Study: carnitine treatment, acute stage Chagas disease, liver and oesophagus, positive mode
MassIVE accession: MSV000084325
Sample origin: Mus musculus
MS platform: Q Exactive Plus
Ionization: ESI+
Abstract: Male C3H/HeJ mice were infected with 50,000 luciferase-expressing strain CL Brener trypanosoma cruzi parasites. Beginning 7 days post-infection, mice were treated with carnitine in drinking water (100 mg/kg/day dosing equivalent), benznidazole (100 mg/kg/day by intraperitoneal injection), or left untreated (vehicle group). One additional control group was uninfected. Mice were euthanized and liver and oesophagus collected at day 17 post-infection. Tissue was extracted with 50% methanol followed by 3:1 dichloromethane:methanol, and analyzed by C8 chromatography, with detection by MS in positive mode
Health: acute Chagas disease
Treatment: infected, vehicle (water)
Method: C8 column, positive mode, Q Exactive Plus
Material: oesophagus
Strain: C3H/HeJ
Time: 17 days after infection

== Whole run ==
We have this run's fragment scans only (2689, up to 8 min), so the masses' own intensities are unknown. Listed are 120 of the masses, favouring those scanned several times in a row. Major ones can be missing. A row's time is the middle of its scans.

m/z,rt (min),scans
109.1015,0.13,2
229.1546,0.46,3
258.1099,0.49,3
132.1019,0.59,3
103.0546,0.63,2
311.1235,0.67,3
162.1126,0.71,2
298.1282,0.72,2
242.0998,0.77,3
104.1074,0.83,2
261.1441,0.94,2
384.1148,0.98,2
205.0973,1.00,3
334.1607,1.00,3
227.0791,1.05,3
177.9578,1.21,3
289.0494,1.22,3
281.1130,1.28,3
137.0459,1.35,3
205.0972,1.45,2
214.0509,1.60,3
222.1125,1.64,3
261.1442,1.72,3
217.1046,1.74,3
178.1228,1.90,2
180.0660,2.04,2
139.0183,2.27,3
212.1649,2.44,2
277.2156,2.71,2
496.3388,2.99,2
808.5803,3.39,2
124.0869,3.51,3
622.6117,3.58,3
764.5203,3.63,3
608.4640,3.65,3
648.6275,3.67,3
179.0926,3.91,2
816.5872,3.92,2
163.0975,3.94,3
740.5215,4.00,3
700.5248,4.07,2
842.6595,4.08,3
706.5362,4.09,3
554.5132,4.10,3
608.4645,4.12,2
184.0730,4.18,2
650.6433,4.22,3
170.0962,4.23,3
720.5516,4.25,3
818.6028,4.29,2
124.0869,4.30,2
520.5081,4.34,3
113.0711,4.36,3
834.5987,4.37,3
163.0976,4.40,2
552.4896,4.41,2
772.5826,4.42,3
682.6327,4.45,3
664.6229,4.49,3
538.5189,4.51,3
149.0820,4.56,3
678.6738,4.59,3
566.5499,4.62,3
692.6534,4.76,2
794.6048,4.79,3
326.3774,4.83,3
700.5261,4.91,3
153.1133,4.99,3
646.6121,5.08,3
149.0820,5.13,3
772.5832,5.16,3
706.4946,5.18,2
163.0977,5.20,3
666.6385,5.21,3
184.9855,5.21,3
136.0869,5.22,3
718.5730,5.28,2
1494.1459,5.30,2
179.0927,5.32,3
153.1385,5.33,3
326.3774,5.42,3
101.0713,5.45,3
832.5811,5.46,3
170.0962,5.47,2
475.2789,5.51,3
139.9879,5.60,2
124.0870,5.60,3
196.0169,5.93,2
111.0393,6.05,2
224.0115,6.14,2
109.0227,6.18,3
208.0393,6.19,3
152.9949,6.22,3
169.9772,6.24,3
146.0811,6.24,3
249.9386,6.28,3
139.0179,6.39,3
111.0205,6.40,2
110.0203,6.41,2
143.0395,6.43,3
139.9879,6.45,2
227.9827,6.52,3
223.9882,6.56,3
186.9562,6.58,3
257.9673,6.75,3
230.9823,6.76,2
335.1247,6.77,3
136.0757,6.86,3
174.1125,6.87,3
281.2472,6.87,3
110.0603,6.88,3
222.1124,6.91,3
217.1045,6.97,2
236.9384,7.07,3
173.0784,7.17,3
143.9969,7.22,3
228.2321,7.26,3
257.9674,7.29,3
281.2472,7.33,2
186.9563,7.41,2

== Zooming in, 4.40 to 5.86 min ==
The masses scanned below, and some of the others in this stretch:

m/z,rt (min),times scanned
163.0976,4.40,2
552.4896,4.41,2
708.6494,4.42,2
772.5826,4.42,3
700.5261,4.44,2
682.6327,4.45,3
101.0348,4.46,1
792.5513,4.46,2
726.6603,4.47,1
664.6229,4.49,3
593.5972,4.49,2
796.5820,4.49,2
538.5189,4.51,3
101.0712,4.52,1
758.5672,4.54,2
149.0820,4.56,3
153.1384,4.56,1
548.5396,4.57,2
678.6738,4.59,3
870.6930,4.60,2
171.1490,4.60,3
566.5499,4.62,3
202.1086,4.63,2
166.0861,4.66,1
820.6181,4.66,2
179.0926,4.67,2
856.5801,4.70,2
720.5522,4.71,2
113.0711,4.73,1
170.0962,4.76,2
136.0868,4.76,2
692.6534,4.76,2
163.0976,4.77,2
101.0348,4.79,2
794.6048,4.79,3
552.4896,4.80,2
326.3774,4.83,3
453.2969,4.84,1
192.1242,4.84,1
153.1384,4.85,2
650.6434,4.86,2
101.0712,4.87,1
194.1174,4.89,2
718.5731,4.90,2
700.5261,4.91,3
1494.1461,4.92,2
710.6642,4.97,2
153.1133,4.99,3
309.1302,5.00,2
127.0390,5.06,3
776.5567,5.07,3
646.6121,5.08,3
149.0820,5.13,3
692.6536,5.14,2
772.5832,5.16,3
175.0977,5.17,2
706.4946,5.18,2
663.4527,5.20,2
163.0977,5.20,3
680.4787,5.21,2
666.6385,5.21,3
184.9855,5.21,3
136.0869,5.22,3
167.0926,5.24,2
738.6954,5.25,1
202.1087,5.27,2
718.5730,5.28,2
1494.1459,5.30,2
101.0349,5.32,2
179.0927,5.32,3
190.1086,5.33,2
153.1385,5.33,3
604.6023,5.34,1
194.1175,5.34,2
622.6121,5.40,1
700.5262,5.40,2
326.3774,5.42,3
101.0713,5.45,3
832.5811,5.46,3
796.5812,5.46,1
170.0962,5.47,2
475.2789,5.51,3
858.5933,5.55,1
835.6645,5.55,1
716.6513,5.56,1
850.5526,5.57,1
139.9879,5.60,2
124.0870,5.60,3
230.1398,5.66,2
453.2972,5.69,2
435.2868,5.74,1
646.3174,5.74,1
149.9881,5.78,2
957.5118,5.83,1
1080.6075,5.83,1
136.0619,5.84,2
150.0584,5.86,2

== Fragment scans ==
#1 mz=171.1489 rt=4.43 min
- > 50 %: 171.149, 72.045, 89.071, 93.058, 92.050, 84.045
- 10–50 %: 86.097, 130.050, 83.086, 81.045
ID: Ion C9H19N2O+, likely [M+H]+ of C9H18N2O; structure open.
Structure candidates for C9H18N2O [M+H]+, most likely first:
  3-Cyclohexyl-1,1-dimethylurea, CN(C)C(=O)NC1CCCCC1 (35%)
  other (65%)
Assigned peaks:
  72.045 C3H6NO+ loss of C6H13N
  81.045 C4H5N2+
  83.086 C6H11+ loss of C3H8N2O
  84.045 C4H6NO+ loss of C5H13N
  86.097 C5H12N+ loss of C4H7NO
  89.071 C3H9N2O+ loss of C6H10
  92.050 C6H6N+
  93.058 C6H7N+•
  171.149 C9H19N2O+ precursor

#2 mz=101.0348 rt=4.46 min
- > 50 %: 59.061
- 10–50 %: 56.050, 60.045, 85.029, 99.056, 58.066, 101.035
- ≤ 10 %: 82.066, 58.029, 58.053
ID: Ion C3H5N2O2+, likely [M+H]+ of C3H4N2O2; structure open. Much of the strong signal is not assigned to this ion.

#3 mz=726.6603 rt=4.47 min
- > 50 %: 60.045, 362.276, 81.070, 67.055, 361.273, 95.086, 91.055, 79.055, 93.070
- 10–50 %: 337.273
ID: Tentative composition C44H88NO6+. Another ion of the same compound would help confirm this.
Assigned peaks:
  60.045 C2H6NO+
  67.055 C5H7+
  79.055 C6H7+
  81.070 C6H9+
  91.055 C7H7+
  93.070 C7H9+
  95.086 C7H11+
  337.273 C21H37O3+
  361.273 C23H37O3+

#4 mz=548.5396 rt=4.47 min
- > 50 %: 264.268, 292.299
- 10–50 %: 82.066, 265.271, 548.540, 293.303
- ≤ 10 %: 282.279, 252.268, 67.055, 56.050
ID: Ion formula C36H70NO2+; adduct and structure open. Likely class: Sphingolipids.
Assigned peaks:
  56.050 C3H6N+
  67.055 C5H7+
  82.066 C5H8N+
  252.268 C17H34N+
  264.268 C18H34N+
  282.279 C18H36NO+
  292.299 C20H38N+
  548.540 C36H70NO2+ precursor

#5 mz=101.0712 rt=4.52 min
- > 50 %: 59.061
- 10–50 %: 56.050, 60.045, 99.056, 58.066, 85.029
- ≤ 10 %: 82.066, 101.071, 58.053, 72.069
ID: Ion C4H9N2O+, likely [M+H]+ of C4H8N2O; structure open.
Assigned peaks:
  56.050 C3H6N+ loss of CH3NO
  58.066 C3H8N+ loss of HNCO
  59.061 C2H7N2+ loss of C2H2O
  60.045 C2H6NO+ loss of C2H3N
  101.071 C4H9N2O+ precursor

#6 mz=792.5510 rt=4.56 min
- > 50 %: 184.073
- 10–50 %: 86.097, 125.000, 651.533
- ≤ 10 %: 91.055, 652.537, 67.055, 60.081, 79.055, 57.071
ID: Tentative composition C45H79NO8P+. Likely class: Glycerophospholipids.
Assigned peaks:
  57.071 C4H9+
  60.081 C3H10N+
  67.055 C5H7+
  79.055 C6H7+
  86.097 C5H12N+
  91.055 C7H7+
  125.000 C2H6O4P+
  184.073 C5H15NO4P+

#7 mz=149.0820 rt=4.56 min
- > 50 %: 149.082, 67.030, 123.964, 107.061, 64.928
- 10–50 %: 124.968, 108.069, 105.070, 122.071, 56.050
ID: Tentative composition C7H9N4+.

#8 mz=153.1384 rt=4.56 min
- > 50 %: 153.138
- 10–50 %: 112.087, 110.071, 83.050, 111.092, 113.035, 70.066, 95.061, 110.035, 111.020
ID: Ion formula C9H17N2+; adduct and structure open. A better scan would help confirm this.

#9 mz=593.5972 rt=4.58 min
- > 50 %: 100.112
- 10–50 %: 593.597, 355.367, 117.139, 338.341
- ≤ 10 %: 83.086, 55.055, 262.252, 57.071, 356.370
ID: [M+H]+ of C38H76N2O2; a weak lead is N-[6-(hexadecanoylamino)hexyl]hexadecanamide, CCCCCCCCCCCCCCCC(=O)NCCCCCCNC(=O)CCCCCCCCCCCCCCC or something close to it. Likely class: Fatty Acyls.
Assigned peaks:
  55.055 C4H7+
  57.071 C4H9+
  83.086 C6H11+
  100.112 C6H14N+
  117.139 C6H17N2+
  262.252 C18H32N+
  338.341 C22H44NO+
  355.367 C22H47N2O+
  593.597 C38H77N2O2+ precursor

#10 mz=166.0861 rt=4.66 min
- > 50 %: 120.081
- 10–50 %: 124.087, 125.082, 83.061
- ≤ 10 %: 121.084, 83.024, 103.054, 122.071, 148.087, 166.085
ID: Likely Phenylalanine, NC(Cc1ccccc1)C(=O)O (C9H11NO2, [M+H]+). Likely class: Carboxylic acids and derivatives.
Structure candidates for C9H11NO2 [M+H]+, most likely first:
  Phenylalanine, NC(Cc1ccccc1)C(=O)O (88%)
  other (12%)
Assigned peaks:
  103.054 C8H7+ loss of CH5NO2
  120.081 C8H10N+ phenylalanine immonium
  166.085 C9H12NO2+ precursor

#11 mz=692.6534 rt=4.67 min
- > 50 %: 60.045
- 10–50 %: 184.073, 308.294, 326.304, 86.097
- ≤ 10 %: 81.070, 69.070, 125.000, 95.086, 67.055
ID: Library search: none. No formula scored well. Low-mass fragments fit 95.086 C7H11+, 86.097 C5H12N+, 81.070 C6H9+, 69.070 C5H9+, 67.055 C5H7+, 60.045 C2H6NO+.

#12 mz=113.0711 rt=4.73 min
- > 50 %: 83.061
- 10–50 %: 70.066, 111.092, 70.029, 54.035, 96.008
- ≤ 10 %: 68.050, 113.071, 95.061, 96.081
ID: Ion C5H9N2O+, likely [M+H]+ of C5H8N2O; structure open.
Assigned peaks:
  54.035 C3H4N+ loss of C2H5NO
  68.050 C4H6N+ loss of CH3NO
  70.029 C3H4NO+ loss of C2H5N
  70.066 C4H8N+ loss of HNCO
  83.061 C4H7N2+ loss of CH2O
  95.061 C5H7N2+ loss of H2O
  113.071 C5H9N2O+ precursor

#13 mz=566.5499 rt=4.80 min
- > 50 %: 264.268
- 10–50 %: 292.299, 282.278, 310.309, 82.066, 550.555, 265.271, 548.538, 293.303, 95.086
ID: ceramide; Cer 36:1;O2; C36H71NO3; [M+H]+.
Assigned peaks:
  82.066 C5H8N+
  95.086 C7H11+
  264.268 C18H34N+
  282.278 C18H36NO+
  292.299 C20H38N+

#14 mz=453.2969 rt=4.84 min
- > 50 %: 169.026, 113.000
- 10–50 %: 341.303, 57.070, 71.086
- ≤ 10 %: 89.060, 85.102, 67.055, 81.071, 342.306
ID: [M+H]+ of C22H45O7P; a weak lead is CCCCCCCCCCCCCCCCCC(=O)OCC(O)COP(=O)(O)OC or something close to it. Likely class: Glycerophospholipids.
Assigned peaks:
  57.070 C4H9+
  67.055 C5H7+
  71.086 C5H11+
  81.071 C6H9+
  85.102 C6H13+
  89.060 C4H9O2+
  113.000 CH6O4P+
  169.026 C4H10O5P+

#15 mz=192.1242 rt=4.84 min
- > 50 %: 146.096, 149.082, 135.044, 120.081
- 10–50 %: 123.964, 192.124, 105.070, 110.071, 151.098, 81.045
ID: Tentative composition C9H14N5+. A better scan would help confirm this.
Assigned peaks:
  81.045 C4H5N2+
  110.071 C5H8N3+ loss of C4H6N2
  149.082 C7H9N4+ loss of C2H5N
  151.098 C7H11N4+ loss of C2H3N
  192.124 C9H14N5+ precursor

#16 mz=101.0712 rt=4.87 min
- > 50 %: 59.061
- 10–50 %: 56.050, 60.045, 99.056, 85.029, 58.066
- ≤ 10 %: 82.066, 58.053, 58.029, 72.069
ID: Ion C4H9N2O+, likely [M+H]+ of C4H8N2O; structure open.
Assigned peaks:
  56.050 C3H6N+ loss of CH3NO
  58.029 C2H4NO+ loss of C2H5N
  58.066 C3H8N+ loss of HNCO
  59.061 C2H7N2+ loss of C2H2O
  60.045 C2H6NO+ loss of C2H3N

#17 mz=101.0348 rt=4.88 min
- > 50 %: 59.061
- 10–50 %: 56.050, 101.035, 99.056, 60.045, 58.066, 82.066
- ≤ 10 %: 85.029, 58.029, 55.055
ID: Ion C3H5N2O2+, likely [M+H]+ of C3H4N2O2; structure open. Much of the strong signal is not assigned to this ion.

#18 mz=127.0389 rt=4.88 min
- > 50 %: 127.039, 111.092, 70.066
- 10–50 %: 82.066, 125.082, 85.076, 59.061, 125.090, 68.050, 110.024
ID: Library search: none. No formula scored well.

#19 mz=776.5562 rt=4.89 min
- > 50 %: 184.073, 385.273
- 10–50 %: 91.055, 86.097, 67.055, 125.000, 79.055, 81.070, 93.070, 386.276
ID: Tentative composition C45H79NO7P+. Likely class: Glycerophospholipids.
Assigned peaks:
  67.055 C5H7+
  79.055 C6H7+
  81.070 C6H9+
  86.097 C5H12N+
  91.055 C7H7+
  93.070 C7H9+
  125.000 C2H6O4P+
  184.073 C5H15NO4P+

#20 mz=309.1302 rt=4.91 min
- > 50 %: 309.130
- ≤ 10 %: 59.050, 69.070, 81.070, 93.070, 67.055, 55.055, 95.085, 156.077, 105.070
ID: Tentative composition C14H22NaO6+.
Assigned peaks:
  55.055 C4H7+
  59.050 C3H7O+
  67.055 C5H7+
  69.070 C5H9+
  81.070 C6H9+
  93.070 C7H9+
  95.085 C7H11+
  105.070 C8H9+
  309.130 C14H22NaO6+ precursor

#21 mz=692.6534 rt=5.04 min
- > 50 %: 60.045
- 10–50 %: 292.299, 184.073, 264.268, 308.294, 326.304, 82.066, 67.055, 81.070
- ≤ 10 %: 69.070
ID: Tentative composition C44H86NO4+. Another ion of the same compound would help confirm this.
Assigned peaks:
  60.045 C2H6NO+
  67.055 C5H7+
  69.070 C5H9+
  81.070 C6H9+
  82.066 C5H8N+
  264.268 C18H34N+
  292.299 C20H38N+
  308.294 C20H38NO+

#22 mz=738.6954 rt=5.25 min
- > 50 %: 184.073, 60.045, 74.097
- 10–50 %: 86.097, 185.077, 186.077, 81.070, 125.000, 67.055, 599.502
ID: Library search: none. No formula scored well. Low-mass fragments fit 86.097 C5H12N+, 81.070 C6H9+, 74.097 C4H12N+, 67.055 C5H7+, 60.045 C2H6NO+.

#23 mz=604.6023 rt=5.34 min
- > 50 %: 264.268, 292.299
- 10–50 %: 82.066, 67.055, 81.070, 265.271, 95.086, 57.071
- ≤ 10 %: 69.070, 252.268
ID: Ion formula C40H78NO2+; adduct and structure open. Likely class: Sphingolipids.
Assigned peaks:
  57.071 C4H9+
  67.055 C5H7+
  69.070 C5H9+
  81.070 C6H9+
  82.066 C5H8N+
  95.086 C7H11+
  252.268 C17H34N+
  264.268 C18H34N+
  292.299 C20H38N+

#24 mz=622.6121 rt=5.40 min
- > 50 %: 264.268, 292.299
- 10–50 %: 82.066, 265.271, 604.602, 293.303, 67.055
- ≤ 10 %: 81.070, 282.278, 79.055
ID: Fragments are those of a ceramide. Mass fits Cer 40:1;O2, C40H79NO3, as [M+H]+.
Assigned peaks:
  67.055 C5H7+
  79.055 C6H7+
  81.070 C6H9+
  82.066 C5H8N+
  264.268 C18H34N+
  292.299 C20H38N+
  604.602 C40H78NO2+ loss of H2O

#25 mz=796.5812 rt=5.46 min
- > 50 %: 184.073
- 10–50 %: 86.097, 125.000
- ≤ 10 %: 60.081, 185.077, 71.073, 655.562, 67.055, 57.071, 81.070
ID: Tentative composition C45H83NO8P+.
Assigned peaks:
  60.081 C3H10N+
  86.097 C5H12N+
  125.000 C2H6O4P+
  184.073 C5H15NO4P+

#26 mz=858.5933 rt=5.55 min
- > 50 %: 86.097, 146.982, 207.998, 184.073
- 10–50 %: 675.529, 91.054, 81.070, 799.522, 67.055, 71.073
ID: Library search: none. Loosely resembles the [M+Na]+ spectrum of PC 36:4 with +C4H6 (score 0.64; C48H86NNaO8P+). No formula scored well. Precursor loses C3H9N to 799.522. Low-mass fragments fit 91.054 C7H7+, 86.097 C5H12N+, 81.070 C6H9+, 67.055 C5H7+.

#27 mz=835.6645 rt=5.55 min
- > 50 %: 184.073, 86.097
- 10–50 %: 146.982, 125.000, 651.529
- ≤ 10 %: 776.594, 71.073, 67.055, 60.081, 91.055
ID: Ion formula C47H93N2NaO6P+; adduct and structure open. Likely class: Sphingolipids.
Assigned peaks:
  60.081 C3H10N+
  67.055 C5H7+
  86.097 C5H12N+
  91.055 C7H7+
  146.982 C2H5NaO4P+
  776.594 C44H84NNaO6P+ loss of C3H9N

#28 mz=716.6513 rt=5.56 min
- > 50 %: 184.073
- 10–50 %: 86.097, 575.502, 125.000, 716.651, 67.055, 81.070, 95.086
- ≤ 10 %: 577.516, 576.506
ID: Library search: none. No formula scored well. Low-mass fragments fit 95.086 C7H11+, 86.097 C5H12N+, 81.070 C6H9+, 67.055 C5H7+.

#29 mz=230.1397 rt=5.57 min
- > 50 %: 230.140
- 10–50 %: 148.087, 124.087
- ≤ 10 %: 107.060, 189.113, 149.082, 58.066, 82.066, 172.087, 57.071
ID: Ion formula C12H16N5+; adduct and structure open. Likely class: Diazines.
Assigned peaks:
  57.071 C4H9+
  58.066 C3H8N+
  82.066 C5H8N+
  107.060 C6H7N2+
  124.087 C6H10N3+
  148.087 C8H10N3+ loss of C4H6N2
  149.082 C7H9N4+ loss of C5H7N
  172.087 C10H10N3+ loss of C2H6N2
  189.113 C10H13N4+ loss of C2H3N
  230.140 C12H16N5+ precursor

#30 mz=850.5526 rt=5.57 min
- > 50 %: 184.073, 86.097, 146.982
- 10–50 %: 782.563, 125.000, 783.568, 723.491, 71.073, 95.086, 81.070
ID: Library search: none. No formula scored well. Low-mass fragments fit 95.086 C7H11+, 86.097 C5H12N+, 81.070 C6H9+.

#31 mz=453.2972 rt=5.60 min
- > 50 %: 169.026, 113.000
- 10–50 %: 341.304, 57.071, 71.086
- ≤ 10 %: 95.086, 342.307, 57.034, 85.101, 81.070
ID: [M+H]+ of C22H45O7P; a weak lead is CCCCCCCCCCCCCCCCCC(=O)OCC(O)COP(=O)(O)OC or something close to it. Likely class: Glycerophospholipids.
Assigned peaks:
  57.034 C3H5O+
  57.071 C4H9+
  71.086 C5H11+
  81.070 C6H9+
  85.101 C6H13+
  95.086 C7H11+
  113.000 CH6O4P+
  169.026 C4H10O5P+
  341.304 C21H41O3+

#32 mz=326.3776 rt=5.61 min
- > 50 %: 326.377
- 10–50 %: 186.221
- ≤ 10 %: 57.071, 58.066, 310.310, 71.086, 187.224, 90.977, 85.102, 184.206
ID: Ion formula C22H48N+; adduct and structure open. Likely class: Organonitrogen compounds.
Assigned peaks:
  57.071 C4H9+
  58.066 C3H8N+
  71.086 C5H11+
  85.102 C6H13+
  184.206 C12H26N+
  186.221 C12H28N+
  326.377 C22H48N+ precursor

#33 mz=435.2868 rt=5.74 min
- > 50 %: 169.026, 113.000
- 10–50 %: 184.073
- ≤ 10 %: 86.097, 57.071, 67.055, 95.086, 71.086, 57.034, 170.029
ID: Comes out with scan 31, and together they fit one molecule, C22H45O7P, as [M+H]+ there and [M+H-H2O]+ here. So this ion is probably C22H44O6P+.
Assigned peaks:
  57.071 C4H9+
  67.055 C5H7+
  71.086 C5H11+
  95.086 C7H11+
  113.000 CH6O4P+
  169.026 C4H10O5P+

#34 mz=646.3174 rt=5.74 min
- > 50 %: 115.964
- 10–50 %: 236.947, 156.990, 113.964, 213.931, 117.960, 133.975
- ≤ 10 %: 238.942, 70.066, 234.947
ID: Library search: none. No formula scored well. Low-mass fragments fit 70.066 C4H8N+.

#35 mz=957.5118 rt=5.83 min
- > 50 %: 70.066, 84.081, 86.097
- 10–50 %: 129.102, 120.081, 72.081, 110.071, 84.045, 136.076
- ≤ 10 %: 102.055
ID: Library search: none. No formula scored well. Low-mass fragments fit 120.081 C8H10N+, 110.071 C5H8N3+, 102.055 C4H8NO2+, 86.097 C5H12N+, 84.081 C5H10N+, 84.045 C4H6NO+, 72.081 C4H10N+, 70.066 C4H8N+.

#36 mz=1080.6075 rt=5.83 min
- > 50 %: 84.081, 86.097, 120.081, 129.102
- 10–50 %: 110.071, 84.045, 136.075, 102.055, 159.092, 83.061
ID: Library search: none. No formula scored well. Low-mass fragments fit 159.092 C10H11N2+, 120.081 C8H10N+, 110.071 C5H8N3+, 102.055 C4H8NO2+, 86.097 C5H12N+, 84.081 C5H10N+, 84.045 C4H6NO+, 83.061 C4H7N2+.

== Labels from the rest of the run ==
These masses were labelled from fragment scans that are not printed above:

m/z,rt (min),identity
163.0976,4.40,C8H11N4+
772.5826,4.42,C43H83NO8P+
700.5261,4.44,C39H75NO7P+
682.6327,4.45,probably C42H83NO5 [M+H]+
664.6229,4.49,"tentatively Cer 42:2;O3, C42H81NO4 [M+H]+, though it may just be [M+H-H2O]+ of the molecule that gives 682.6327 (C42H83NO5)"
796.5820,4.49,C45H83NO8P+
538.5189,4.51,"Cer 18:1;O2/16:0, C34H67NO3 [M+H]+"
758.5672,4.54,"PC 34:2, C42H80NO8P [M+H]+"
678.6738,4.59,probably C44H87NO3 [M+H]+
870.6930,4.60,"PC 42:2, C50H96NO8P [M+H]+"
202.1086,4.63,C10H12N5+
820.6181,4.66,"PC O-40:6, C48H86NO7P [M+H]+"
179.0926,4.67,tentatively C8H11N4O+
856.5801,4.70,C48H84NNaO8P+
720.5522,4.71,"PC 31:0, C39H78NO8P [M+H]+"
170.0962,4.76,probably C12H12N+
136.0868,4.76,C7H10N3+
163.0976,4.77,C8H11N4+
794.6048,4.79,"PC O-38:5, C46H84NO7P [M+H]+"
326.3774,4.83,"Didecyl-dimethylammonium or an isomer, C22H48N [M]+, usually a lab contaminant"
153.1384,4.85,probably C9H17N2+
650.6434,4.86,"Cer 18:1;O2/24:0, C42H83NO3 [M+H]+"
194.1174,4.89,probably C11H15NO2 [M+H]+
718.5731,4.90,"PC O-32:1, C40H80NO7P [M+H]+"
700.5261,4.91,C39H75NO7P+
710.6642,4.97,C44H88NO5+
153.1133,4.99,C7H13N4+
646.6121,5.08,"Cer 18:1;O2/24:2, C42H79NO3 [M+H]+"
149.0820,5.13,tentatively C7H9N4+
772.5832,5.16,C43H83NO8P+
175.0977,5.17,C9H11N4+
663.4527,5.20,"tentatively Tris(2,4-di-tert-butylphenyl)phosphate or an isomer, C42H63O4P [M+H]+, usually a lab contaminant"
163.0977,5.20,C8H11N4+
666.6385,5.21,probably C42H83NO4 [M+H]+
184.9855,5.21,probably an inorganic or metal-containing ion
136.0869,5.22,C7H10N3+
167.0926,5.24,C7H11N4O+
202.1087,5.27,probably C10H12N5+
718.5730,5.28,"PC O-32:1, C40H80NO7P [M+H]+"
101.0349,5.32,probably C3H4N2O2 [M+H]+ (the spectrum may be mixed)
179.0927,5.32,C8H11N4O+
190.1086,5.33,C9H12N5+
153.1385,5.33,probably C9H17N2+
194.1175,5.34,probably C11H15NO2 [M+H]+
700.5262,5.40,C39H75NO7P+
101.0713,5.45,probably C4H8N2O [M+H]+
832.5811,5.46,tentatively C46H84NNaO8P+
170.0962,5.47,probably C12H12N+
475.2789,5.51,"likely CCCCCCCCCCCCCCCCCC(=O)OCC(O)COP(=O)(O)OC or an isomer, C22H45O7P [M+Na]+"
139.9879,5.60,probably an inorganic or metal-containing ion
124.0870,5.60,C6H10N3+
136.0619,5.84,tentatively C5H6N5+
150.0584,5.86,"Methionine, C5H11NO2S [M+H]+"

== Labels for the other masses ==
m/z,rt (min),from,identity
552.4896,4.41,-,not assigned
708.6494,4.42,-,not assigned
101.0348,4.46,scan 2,probably C3H4N2O2 [M+H]+ (the spectrum may be mixed)
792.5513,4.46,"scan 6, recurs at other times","tentatively C45H79NO8P+ (perhaps background, or a peak's tail)"
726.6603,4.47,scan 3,tentatively C44H88NO6+
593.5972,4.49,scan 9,"tentatively N-[6-(hexadecanoylamino)hexyl]hexadecanamide or an isomer, C38H76N2O2 [M+H]+, usually a lab contaminant"
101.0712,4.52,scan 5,probably C4H8N2O [M+H]+
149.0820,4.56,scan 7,tentatively C7H9N4+
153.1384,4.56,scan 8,probably C9H17N2+
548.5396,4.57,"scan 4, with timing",probably [M+H-H2O]+ of the molecule that gives 566.5499 (Cer 36:1;O2)
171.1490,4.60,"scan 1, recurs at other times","probably C9H18N2O [M+H]+ (perhaps background, or a peak's tail)"
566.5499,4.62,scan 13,"Cer 36:1;O2, C36H71NO3 [M+H]+"
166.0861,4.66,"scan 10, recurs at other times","likely Phenylalanine, C9H11NO2 [M+H]+ (perhaps background, or a peak's tail)"
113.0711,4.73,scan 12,probably C5H8N2O [M+H]+
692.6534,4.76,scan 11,not assigned
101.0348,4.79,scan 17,probably C3H4N2O2 [M+H]+ (the spectrum may be mixed)
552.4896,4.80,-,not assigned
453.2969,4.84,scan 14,"tentatively CCCCCCCCCCCCCCCCCC(=O)OCC(O)COP(=O)(O)OC or an isomer, C22H45O7P [M+H]+"
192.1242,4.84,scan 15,tentatively C9H14N5+
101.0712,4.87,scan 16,probably C4H8N2O [M+H]+
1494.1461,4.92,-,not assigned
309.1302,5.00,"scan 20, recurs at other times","tentatively C14H22NaO6+ (perhaps background, or a peak's tail)"
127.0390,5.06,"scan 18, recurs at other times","not assigned (perhaps background, or a peak's tail)"
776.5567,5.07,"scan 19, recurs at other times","tentatively C45H79NO7P+ (perhaps background, or a peak's tail)"
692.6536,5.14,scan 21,tentatively C44H86NO4+
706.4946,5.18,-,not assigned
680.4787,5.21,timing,"probably [M+NH4]+ of the molecule that gives 663.4527 (tentatively Tris(2,4-di-tert-butylphenyl)phosphate or an isomer), usually a lab contaminant"
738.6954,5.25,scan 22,not assigned
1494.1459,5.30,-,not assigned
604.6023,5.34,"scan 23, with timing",probably [M+H-H2O]+ of the molecule that gives 622.6121 (Cer 40:1;O2)
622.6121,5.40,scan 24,"Cer 40:1;O2, C40H79NO3 [M+H]+"
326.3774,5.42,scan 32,C22H48N+
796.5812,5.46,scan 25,tentatively C45H83NO8P+
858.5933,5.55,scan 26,not assigned
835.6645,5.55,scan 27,C47H93N2NaO6P+
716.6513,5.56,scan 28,not assigned
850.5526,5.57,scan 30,not assigned
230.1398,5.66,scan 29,C12H16N5+
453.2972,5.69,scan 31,"tentatively CCCCCCCCCCCCCCCCCC(=O)OCC(O)COP(=O)(O)OC or an isomer, C22H45O7P [M+H]+"
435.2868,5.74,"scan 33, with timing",probably [M+H-H2O]+ of the molecule that gives 453.2972 (tentatively CCCCCCCCCCCCCCCCCC(=O)OCC(O)COP(=O)(O)OC or an isomer)
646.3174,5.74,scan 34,not assigned
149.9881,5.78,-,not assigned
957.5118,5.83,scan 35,not assigned
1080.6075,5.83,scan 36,not assigned

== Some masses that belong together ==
- At 4.62 min, 2 masses probably come from one molecule, Cer 36:1;O2 (C36H71NO3): 566.5499 [M+H]+ and 548.5396 [M+H-H2O]+.
- At 5.20 min, 2 masses probably come from one molecule, tentatively Tris(2,4-di-tert-butylphenyl)phosphate or an isomer (C42H63O4P), usually a lab contaminant: 663.4527 [M+H]+ and 680.4787 [M+NH4]+.
- At 5.40 min, 2 masses probably come from one molecule, Cer 40:1;O2 (C40H79NO3): 622.6121 [M+H]+ and 604.6023 [M+H-H2O]+.
- At 5.69 min, 2 masses probably come from one molecule, tentatively CCCCCCCCCCCCCCCCCC(=O)OCC(O)COP(=O)(O)OC or an isomer (C22H45O7P): 453.2972 [M+H]+ and 435.2868 [M+H-H2O]+.